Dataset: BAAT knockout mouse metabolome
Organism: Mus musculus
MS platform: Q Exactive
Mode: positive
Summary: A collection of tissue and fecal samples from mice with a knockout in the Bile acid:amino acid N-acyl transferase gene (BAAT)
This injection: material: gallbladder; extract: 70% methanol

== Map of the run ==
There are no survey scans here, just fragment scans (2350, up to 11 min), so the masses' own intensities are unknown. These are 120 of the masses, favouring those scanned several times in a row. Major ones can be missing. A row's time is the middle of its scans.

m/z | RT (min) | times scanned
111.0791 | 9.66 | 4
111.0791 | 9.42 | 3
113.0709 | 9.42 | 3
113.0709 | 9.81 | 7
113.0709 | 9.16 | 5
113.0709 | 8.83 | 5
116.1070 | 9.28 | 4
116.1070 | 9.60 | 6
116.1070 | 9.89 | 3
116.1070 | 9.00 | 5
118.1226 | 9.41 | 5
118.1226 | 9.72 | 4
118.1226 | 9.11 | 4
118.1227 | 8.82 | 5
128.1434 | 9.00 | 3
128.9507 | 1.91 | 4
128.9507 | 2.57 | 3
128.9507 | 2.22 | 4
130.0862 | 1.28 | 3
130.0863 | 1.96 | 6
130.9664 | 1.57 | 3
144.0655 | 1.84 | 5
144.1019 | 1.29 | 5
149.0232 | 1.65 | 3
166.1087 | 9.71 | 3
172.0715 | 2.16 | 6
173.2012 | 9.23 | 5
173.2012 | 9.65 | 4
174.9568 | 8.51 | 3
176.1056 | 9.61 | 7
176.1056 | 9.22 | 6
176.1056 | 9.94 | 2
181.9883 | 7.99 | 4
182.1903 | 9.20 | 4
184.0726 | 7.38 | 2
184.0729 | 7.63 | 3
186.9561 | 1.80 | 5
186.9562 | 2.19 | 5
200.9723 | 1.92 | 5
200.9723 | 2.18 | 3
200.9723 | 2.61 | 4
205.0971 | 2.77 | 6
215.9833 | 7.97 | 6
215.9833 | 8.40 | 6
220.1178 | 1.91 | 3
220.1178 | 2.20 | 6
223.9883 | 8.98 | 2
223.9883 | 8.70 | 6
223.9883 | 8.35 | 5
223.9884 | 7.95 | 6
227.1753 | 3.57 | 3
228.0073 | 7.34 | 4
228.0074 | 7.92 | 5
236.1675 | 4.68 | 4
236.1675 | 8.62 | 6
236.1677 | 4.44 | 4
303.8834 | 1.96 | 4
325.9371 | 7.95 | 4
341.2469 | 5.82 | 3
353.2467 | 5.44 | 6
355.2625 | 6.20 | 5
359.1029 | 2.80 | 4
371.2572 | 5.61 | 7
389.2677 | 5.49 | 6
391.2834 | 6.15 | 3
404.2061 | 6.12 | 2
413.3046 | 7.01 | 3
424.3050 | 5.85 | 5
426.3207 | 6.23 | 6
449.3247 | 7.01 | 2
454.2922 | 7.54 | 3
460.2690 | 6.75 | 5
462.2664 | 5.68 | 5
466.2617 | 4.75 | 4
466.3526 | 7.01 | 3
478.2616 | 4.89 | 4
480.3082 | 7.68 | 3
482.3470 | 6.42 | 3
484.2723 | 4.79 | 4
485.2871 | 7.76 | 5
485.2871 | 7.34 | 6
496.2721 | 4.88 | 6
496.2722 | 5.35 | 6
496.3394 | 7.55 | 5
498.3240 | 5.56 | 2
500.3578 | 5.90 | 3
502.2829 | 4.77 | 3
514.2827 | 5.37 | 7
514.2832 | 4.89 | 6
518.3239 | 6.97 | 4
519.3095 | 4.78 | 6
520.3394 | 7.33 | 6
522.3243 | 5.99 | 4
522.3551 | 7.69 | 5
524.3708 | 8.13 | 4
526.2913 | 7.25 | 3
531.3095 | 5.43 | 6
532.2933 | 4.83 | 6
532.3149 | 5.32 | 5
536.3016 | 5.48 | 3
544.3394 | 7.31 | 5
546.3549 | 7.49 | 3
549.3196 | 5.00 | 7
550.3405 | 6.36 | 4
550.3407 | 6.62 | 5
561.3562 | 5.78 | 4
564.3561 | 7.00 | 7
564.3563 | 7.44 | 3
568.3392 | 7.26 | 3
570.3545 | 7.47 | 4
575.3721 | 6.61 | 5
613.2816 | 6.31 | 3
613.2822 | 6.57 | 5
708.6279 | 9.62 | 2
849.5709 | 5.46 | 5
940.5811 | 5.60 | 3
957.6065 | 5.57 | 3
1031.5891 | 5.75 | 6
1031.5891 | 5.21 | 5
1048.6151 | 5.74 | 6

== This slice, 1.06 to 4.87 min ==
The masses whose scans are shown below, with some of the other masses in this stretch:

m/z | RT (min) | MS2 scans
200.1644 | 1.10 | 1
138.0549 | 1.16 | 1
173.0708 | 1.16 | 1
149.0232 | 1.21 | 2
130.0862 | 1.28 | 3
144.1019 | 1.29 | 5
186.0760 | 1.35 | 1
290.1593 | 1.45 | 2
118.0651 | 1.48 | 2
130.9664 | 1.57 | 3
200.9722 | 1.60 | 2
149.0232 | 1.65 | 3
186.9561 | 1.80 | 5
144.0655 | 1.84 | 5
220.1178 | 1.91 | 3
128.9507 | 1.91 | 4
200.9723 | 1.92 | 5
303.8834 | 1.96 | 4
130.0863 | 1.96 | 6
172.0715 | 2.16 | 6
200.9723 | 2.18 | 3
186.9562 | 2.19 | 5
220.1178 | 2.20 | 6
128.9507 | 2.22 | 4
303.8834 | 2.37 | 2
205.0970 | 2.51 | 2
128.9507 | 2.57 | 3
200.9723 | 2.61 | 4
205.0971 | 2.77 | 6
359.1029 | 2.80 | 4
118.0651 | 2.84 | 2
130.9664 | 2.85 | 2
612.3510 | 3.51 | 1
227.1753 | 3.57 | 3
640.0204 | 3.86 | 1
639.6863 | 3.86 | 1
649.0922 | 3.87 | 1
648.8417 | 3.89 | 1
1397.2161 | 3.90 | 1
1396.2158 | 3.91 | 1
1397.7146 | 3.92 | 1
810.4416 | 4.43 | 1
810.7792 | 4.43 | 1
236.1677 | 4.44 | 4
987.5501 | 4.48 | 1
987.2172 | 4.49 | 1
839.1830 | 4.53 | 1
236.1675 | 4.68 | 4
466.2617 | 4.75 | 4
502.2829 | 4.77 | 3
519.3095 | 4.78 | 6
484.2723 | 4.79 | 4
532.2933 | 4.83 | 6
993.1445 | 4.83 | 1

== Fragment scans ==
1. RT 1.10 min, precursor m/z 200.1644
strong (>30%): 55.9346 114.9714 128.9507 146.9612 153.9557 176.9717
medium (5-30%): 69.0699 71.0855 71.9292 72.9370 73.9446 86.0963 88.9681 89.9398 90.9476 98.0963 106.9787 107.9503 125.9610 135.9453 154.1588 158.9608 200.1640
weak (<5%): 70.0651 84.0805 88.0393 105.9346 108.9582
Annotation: Tentative composition C11H22NO2+. Much of the strong signal is not assigned to this ion.

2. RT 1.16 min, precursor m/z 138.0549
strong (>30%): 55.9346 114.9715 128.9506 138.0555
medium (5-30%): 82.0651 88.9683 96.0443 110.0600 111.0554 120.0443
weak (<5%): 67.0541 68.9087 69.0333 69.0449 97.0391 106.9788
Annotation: The ion is C7H8NO2+. Much of the strong signal is not assigned to this ion.

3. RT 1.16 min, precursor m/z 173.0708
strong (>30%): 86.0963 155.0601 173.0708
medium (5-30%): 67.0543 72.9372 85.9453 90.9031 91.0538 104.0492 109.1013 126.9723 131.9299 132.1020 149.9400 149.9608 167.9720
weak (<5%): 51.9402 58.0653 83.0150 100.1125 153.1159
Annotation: Tentative composition C10H9N2O+.

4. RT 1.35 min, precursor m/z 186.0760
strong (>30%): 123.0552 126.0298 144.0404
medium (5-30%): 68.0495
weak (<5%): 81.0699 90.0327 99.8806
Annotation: The ion is C8H12NO4+. This scan alone may not settle the call.

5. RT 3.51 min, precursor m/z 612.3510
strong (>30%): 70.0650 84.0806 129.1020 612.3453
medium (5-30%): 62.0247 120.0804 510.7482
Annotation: Fragments with one fitting formula: 129.1020 C6H13N2O+, 120.0804 C8H10N+, 84.0806 C5H10N+, 70.0650 C4H8N+. Possible markers: 120.0804 (phenylalanine immonium), 84.0806 (lysine or pipecolate immonium), 70.0650 (proline immonium). No confident formula. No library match.

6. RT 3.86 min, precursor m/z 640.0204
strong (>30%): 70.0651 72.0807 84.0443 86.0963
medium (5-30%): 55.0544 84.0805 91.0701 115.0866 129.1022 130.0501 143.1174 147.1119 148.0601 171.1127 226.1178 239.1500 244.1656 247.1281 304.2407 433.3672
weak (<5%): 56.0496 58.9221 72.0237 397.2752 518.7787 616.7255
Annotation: Fragments with one fitting formula: 171.1127 C8H15N2O2+, 130.0501 C5H8NO3+, 129.1022 C6H13N2O+, 115.0866 C5H11N2O+, 86.0963 C5H12N+, 84.0805 C5H10N+, 84.0443 C4H6NO+, 72.0807 C4H10N+, 70.0651 C4H8N+, 55.0544 C4H7+. Possible markers: 86.0963 (leucine or isoleucine immonium), 84.0805 (lysine or pipecolate immonium), 84.0443 (glutamate or glutamine fragment). No confident formula. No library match.

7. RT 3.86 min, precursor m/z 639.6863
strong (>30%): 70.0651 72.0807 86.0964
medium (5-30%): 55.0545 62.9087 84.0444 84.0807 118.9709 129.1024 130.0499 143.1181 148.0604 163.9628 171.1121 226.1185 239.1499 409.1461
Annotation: Fragments with one fitting formula: 148.0604 C5H10NO4+, 143.1181 C7H15N2O+, 130.0499 C5H8NO3+, 129.1024 C6H13N2O+, 86.0964 C5H12N+, 84.0807 C5H10N+, 84.0444 C4H6NO+, 72.0807 C4H10N+, 70.0651 C4H8N+, 55.0545 C4H7+. Possible markers: 86.0964 (leucine or isoleucine immonium), 84.0807 (lysine or pipecolate immonium), 84.0444 (glutamate or glutamine fragment). Ranked ion formulas (unconfirmed): C40H87N4O+ 0.15. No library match.

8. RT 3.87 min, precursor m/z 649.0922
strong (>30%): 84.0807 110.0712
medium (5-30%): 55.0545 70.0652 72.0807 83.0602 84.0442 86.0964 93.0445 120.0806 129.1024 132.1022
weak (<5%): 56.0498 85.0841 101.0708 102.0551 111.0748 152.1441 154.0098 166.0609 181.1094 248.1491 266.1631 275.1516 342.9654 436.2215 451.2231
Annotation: Fragments with one fitting formula: 132.1022 C6H14NO2+, 129.1024 C6H13N2O+, 120.0806 C8H10N+, 110.0712 C5H8N3+, 93.0445 C5H5N2+, 86.0964 C5H12N+, 84.0807 C5H10N+, 84.0442 C4H6NO+, 83.0602 C4H7N2+, 72.0807 C4H10N+, 70.0652 C4H8N+, 55.0545 C4H7+. Possible markers: 110.0712 (histidine immonium), 86.0964 (leucine or isoleucine immonium), 84.0807 (lysine or pipecolate immonium). No confident formula. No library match.

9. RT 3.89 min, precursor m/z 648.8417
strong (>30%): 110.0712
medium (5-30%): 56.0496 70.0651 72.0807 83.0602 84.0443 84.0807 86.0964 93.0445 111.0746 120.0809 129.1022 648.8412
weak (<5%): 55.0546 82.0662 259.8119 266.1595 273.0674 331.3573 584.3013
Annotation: Fragments with one fitting formula: 129.1022 C6H13N2O+, 120.0809 C8H10N+, 110.0712 C5H8N3+, 93.0445 C5H5N2+, 86.0964 C5H12N+, 84.0807 C5H10N+, 84.0443 C4H6NO+, 83.0602 C4H7N2+, 72.0807 C4H10N+, 70.0651 C4H8N+, 56.0496 C3H6N+. Possible markers: 110.0712 (histidine immonium), 86.0964 (leucine or isoleucine immonium), 84.0807 (lysine or pipecolate immonium). No confident formula. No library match.

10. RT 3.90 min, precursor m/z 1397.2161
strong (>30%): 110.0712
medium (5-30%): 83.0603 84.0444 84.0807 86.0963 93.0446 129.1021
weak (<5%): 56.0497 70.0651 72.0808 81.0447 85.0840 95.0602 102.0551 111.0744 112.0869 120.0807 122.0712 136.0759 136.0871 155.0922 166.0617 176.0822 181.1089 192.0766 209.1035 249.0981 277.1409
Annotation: Fragments with one fitting formula: 129.1021 C6H13N2O+, 110.0712 C5H8N3+, 93.0446 C5H5N2+, 86.0963 C5H12N+, 84.0807 C5H10N+, 84.0444 C4H6NO+, 83.0603 C4H7N2+. Possible markers: 110.0712 (histidine immonium), 84.0807 (lysine or pipecolate immonium). No confident formula. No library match.

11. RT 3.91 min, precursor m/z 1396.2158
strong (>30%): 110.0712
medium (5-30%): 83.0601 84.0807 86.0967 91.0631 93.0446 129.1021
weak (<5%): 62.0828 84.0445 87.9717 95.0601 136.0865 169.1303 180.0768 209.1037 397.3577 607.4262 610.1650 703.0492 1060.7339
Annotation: Fragments with one fitting formula: 129.1021 C6H13N2O+, 110.0712 C5H8N3+, 93.0446 C5H5N2+, 86.0967 C5H12N+, 84.0807 C5H10N+, 83.0601 C4H7N2+. Possible markers: 110.0712 (histidine immonium), 84.0807 (lysine or pipecolate immonium). No confident formula. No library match.

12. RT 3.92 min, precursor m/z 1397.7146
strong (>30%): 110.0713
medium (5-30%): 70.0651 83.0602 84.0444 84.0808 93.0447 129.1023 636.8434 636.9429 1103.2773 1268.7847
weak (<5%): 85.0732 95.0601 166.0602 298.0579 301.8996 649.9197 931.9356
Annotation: Fragments with one fitting formula: 129.1023 C6H13N2O+, 110.0713 C5H8N3+, 93.0447 C5H5N2+, 84.0808 C5H10N+, 84.0444 C4H6NO+, 83.0602 C4H7N2+, 70.0651 C4H8N+. Possible markers: 110.0713 (histidine immonium), 84.0808 (lysine or pipecolate immonium). No confident formula. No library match.

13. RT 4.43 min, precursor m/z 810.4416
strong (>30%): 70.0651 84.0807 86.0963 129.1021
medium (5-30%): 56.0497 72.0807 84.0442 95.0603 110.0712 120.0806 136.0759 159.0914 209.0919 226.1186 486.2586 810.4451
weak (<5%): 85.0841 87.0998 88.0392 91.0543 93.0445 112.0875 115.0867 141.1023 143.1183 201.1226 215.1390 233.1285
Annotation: Fragments with one fitting formula: 159.0914 C10H11N2+, 136.0759 C8H10NO+, 129.1021 C6H13N2O+, 120.0806 C8H10N+, 110.0712 C5H8N3+, 95.0603 C5H7N2+, 86.0963 C5H12N+, 84.0807 C5H10N+, 84.0442 C4H6NO+, 72.0807 C4H10N+, 70.0651 C4H8N+, 56.0497 C3H6N+. Possible markers: 110.0712 (histidine immonium), 86.0963 (leucine or isoleucine immonium), 84.0807 (lysine or pipecolate immonium). No confident formula. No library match.

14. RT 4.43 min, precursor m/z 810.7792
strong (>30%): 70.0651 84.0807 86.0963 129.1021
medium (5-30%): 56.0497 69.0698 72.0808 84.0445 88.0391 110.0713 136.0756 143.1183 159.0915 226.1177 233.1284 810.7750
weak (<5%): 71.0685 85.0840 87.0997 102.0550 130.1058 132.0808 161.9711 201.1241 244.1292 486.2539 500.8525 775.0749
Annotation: Fragments with one fitting formula: 159.0915 C10H11N2+, 143.1183 C7H15N2O+, 136.0756 C8H10NO+, 129.1021 C6H13N2O+, 110.0713 C5H8N3+, 88.0391 C3H6NO2+, 86.0963 C5H12N+, 84.0807 C5H10N+, 84.0445 C4H6NO+, 72.0808 C4H10N+, 70.0651 C4H8N+, 69.0698 C5H9+, 56.0497 C3H6N+. Possible markers: 110.0713 (histidine immonium), 86.0963 (leucine or isoleucine immonium), 84.0807 (lysine or pipecolate immonium). No confident formula. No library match.

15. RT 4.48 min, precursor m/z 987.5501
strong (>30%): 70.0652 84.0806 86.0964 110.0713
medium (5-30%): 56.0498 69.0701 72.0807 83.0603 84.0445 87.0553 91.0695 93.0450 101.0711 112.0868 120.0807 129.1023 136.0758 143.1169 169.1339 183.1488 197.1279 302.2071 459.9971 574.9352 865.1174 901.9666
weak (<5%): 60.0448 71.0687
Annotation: Fragments with one fitting formula: 169.1339 C9H17N2O+, 136.0758 C8H10NO+, 129.1023 C6H13N2O+, 120.0807 C8H10N+, 112.0868 C5H10N3+, 110.0713 C5H8N3+, 101.0711 C4H9N2O+, 93.0450 C5H5N2+, 87.0553 C3H7N2O+, 86.0964 C5H12N+, 84.0806 C5H10N+, 84.0445 C4H6NO+, 83.0603 C4H7N2+, 72.0807 C4H10N+, 70.0652 C4H8N+, 69.0701 C5H9+, 56.0498 C3H6N+. Possible markers: 110.0713 (histidine immonium), 86.0964 (leucine or isoleucine immonium), 84.0806 (lysine or pipecolate immonium). No confident formula. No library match.

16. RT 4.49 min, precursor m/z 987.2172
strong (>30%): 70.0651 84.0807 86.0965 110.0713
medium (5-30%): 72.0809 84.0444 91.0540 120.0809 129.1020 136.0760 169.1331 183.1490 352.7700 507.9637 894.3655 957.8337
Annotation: Fragments with one fitting formula: 136.0760 C8H10NO+, 129.1020 C6H13N2O+, 120.0809 C8H10N+, 110.0713 C5H8N3+, 91.0540 C7H7+, 86.0965 C5H12N+, 84.0807 C5H10N+, 84.0444 C4H6NO+, 72.0809 C4H10N+, 70.0651 C4H8N+. Possible markers: 110.0713 (histidine immonium), 86.0965 (leucine or isoleucine immonium), 84.0807 (lysine or pipecolate immonium). No confident formula. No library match.

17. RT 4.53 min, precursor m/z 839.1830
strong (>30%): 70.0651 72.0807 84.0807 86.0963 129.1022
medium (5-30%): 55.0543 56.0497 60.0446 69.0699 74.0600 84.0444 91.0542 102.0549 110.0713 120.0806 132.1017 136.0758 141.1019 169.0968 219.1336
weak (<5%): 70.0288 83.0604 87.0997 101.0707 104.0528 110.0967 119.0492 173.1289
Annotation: Fragments with one fitting formula: 169.0968 C8H13N2O2+, 141.1019 C7H13N2O+, 136.0758 C8H10NO+, 132.1017 C6H14NO2+, 129.1022 C6H13N2O+, 120.0806 C8H10N+, 110.0713 C5H8N3+, 102.0549 C4H8NO2+, 91.0542 C7H7+, 86.0963 C5H12N+, 84.0807 C5H10N+, 84.0444 C4H6NO+, 74.0600 C3H8NO+, 72.0807 C4H10N+, 70.0651 C4H8N+, 69.0699 C5H9+, 60.0446 C2H6NO+, 56.0497 C3H6N+, 55.0543 C4H7+. Possible markers: 136.0758 (tyrosine immonium), 110.0713 (histidine immonium), 86.0963 (leucine or isoleucine immonium). No confident formula. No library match.

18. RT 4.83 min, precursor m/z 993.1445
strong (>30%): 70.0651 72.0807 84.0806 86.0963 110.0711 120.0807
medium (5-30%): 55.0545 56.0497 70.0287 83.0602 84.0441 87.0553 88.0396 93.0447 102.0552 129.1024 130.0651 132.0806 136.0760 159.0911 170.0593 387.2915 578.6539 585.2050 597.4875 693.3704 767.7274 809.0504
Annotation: Fragments with one fitting formula: 159.0911 C10H11N2+, 136.0760 C8H10NO+, 132.0806 C9H10N+, 130.0651 C9H8N+, 129.1024 C6H13N2O+, 120.0807 C8H10N+, 110.0711 C5H8N3+, 102.0552 C4H8NO2+, 93.0447 C5H5N2+, 88.0396 C3H6NO2+, 87.0553 C3H7N2O+, 86.0963 C5H12N+, 84.0806 C5H10N+, 84.0441 C4H6NO+, 83.0602 C4H7N2+, 72.0807 C4H10N+, 70.0651 C4H8N+, 70.0287 C3H4NO+, 56.0497 C3H6N+, 55.0545 C4H7+. Possible markers: 159.0911 (tryptophan immonium), 136.0760 (tyrosine immonium), 130.0651 (indole methylene). No confident formula. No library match.

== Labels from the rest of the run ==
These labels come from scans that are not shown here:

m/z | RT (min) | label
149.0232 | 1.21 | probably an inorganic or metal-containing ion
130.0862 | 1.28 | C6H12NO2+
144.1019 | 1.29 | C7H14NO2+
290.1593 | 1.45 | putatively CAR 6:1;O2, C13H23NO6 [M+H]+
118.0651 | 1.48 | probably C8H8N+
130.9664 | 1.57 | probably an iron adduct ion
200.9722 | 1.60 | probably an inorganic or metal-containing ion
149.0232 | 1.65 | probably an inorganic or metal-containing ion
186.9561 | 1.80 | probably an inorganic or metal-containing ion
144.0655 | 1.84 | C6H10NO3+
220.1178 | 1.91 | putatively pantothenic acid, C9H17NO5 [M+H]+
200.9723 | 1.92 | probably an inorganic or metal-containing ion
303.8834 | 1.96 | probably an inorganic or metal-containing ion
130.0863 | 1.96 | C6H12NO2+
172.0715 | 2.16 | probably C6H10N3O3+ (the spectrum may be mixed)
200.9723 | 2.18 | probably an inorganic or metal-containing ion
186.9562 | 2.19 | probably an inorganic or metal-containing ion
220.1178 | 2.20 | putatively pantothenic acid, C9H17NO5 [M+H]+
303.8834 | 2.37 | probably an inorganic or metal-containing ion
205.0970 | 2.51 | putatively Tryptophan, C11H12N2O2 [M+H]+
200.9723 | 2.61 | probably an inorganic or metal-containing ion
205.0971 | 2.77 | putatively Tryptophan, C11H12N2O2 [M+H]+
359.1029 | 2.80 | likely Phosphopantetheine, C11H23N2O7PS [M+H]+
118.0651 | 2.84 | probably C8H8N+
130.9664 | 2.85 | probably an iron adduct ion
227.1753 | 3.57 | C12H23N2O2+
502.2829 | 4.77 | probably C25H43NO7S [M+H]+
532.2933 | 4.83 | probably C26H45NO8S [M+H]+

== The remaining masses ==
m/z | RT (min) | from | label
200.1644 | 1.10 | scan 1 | tentatively C11H22NO2+ (the spectrum may be mixed)
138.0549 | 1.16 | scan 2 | probably C7H8NO2+ (the spectrum may be mixed)
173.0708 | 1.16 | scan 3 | tentatively C10H9N2O+
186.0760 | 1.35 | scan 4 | probably C8H12NO4+
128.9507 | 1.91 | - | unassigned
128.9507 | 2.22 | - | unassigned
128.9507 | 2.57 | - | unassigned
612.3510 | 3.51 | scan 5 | unassigned
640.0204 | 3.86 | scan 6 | unassigned
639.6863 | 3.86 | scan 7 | unassigned
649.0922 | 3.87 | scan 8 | unassigned
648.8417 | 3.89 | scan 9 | unassigned
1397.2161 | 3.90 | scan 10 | unassigned
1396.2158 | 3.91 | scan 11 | unassigned
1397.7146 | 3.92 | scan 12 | unassigned
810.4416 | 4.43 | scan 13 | unassigned
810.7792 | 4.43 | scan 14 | unassigned
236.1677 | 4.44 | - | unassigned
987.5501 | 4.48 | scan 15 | unassigned
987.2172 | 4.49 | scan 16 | unassigned
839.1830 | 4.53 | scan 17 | unassigned
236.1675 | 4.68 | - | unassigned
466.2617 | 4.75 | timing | probably [M+H-2H2O]+ of the molecule that gives 502.2829 (C25H43NO7S)
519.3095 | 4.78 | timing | probably [M+NH4]+ of the molecule that gives 502.2829 (C25H43NO7S)
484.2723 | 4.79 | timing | probably [M+H-H2O]+ of the molecule that gives 502.2829 (C25H43NO7S)
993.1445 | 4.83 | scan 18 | unassigned

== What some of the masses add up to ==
- At 4.77 min, 4 masses probably come from one molecule, C25H43NO7S: 502.2829 [M+H]+, 519.3095 [M+NH4]+, 484.2723 [M+H-H2O]+ and 466.2617 [M+H-2H2O]+.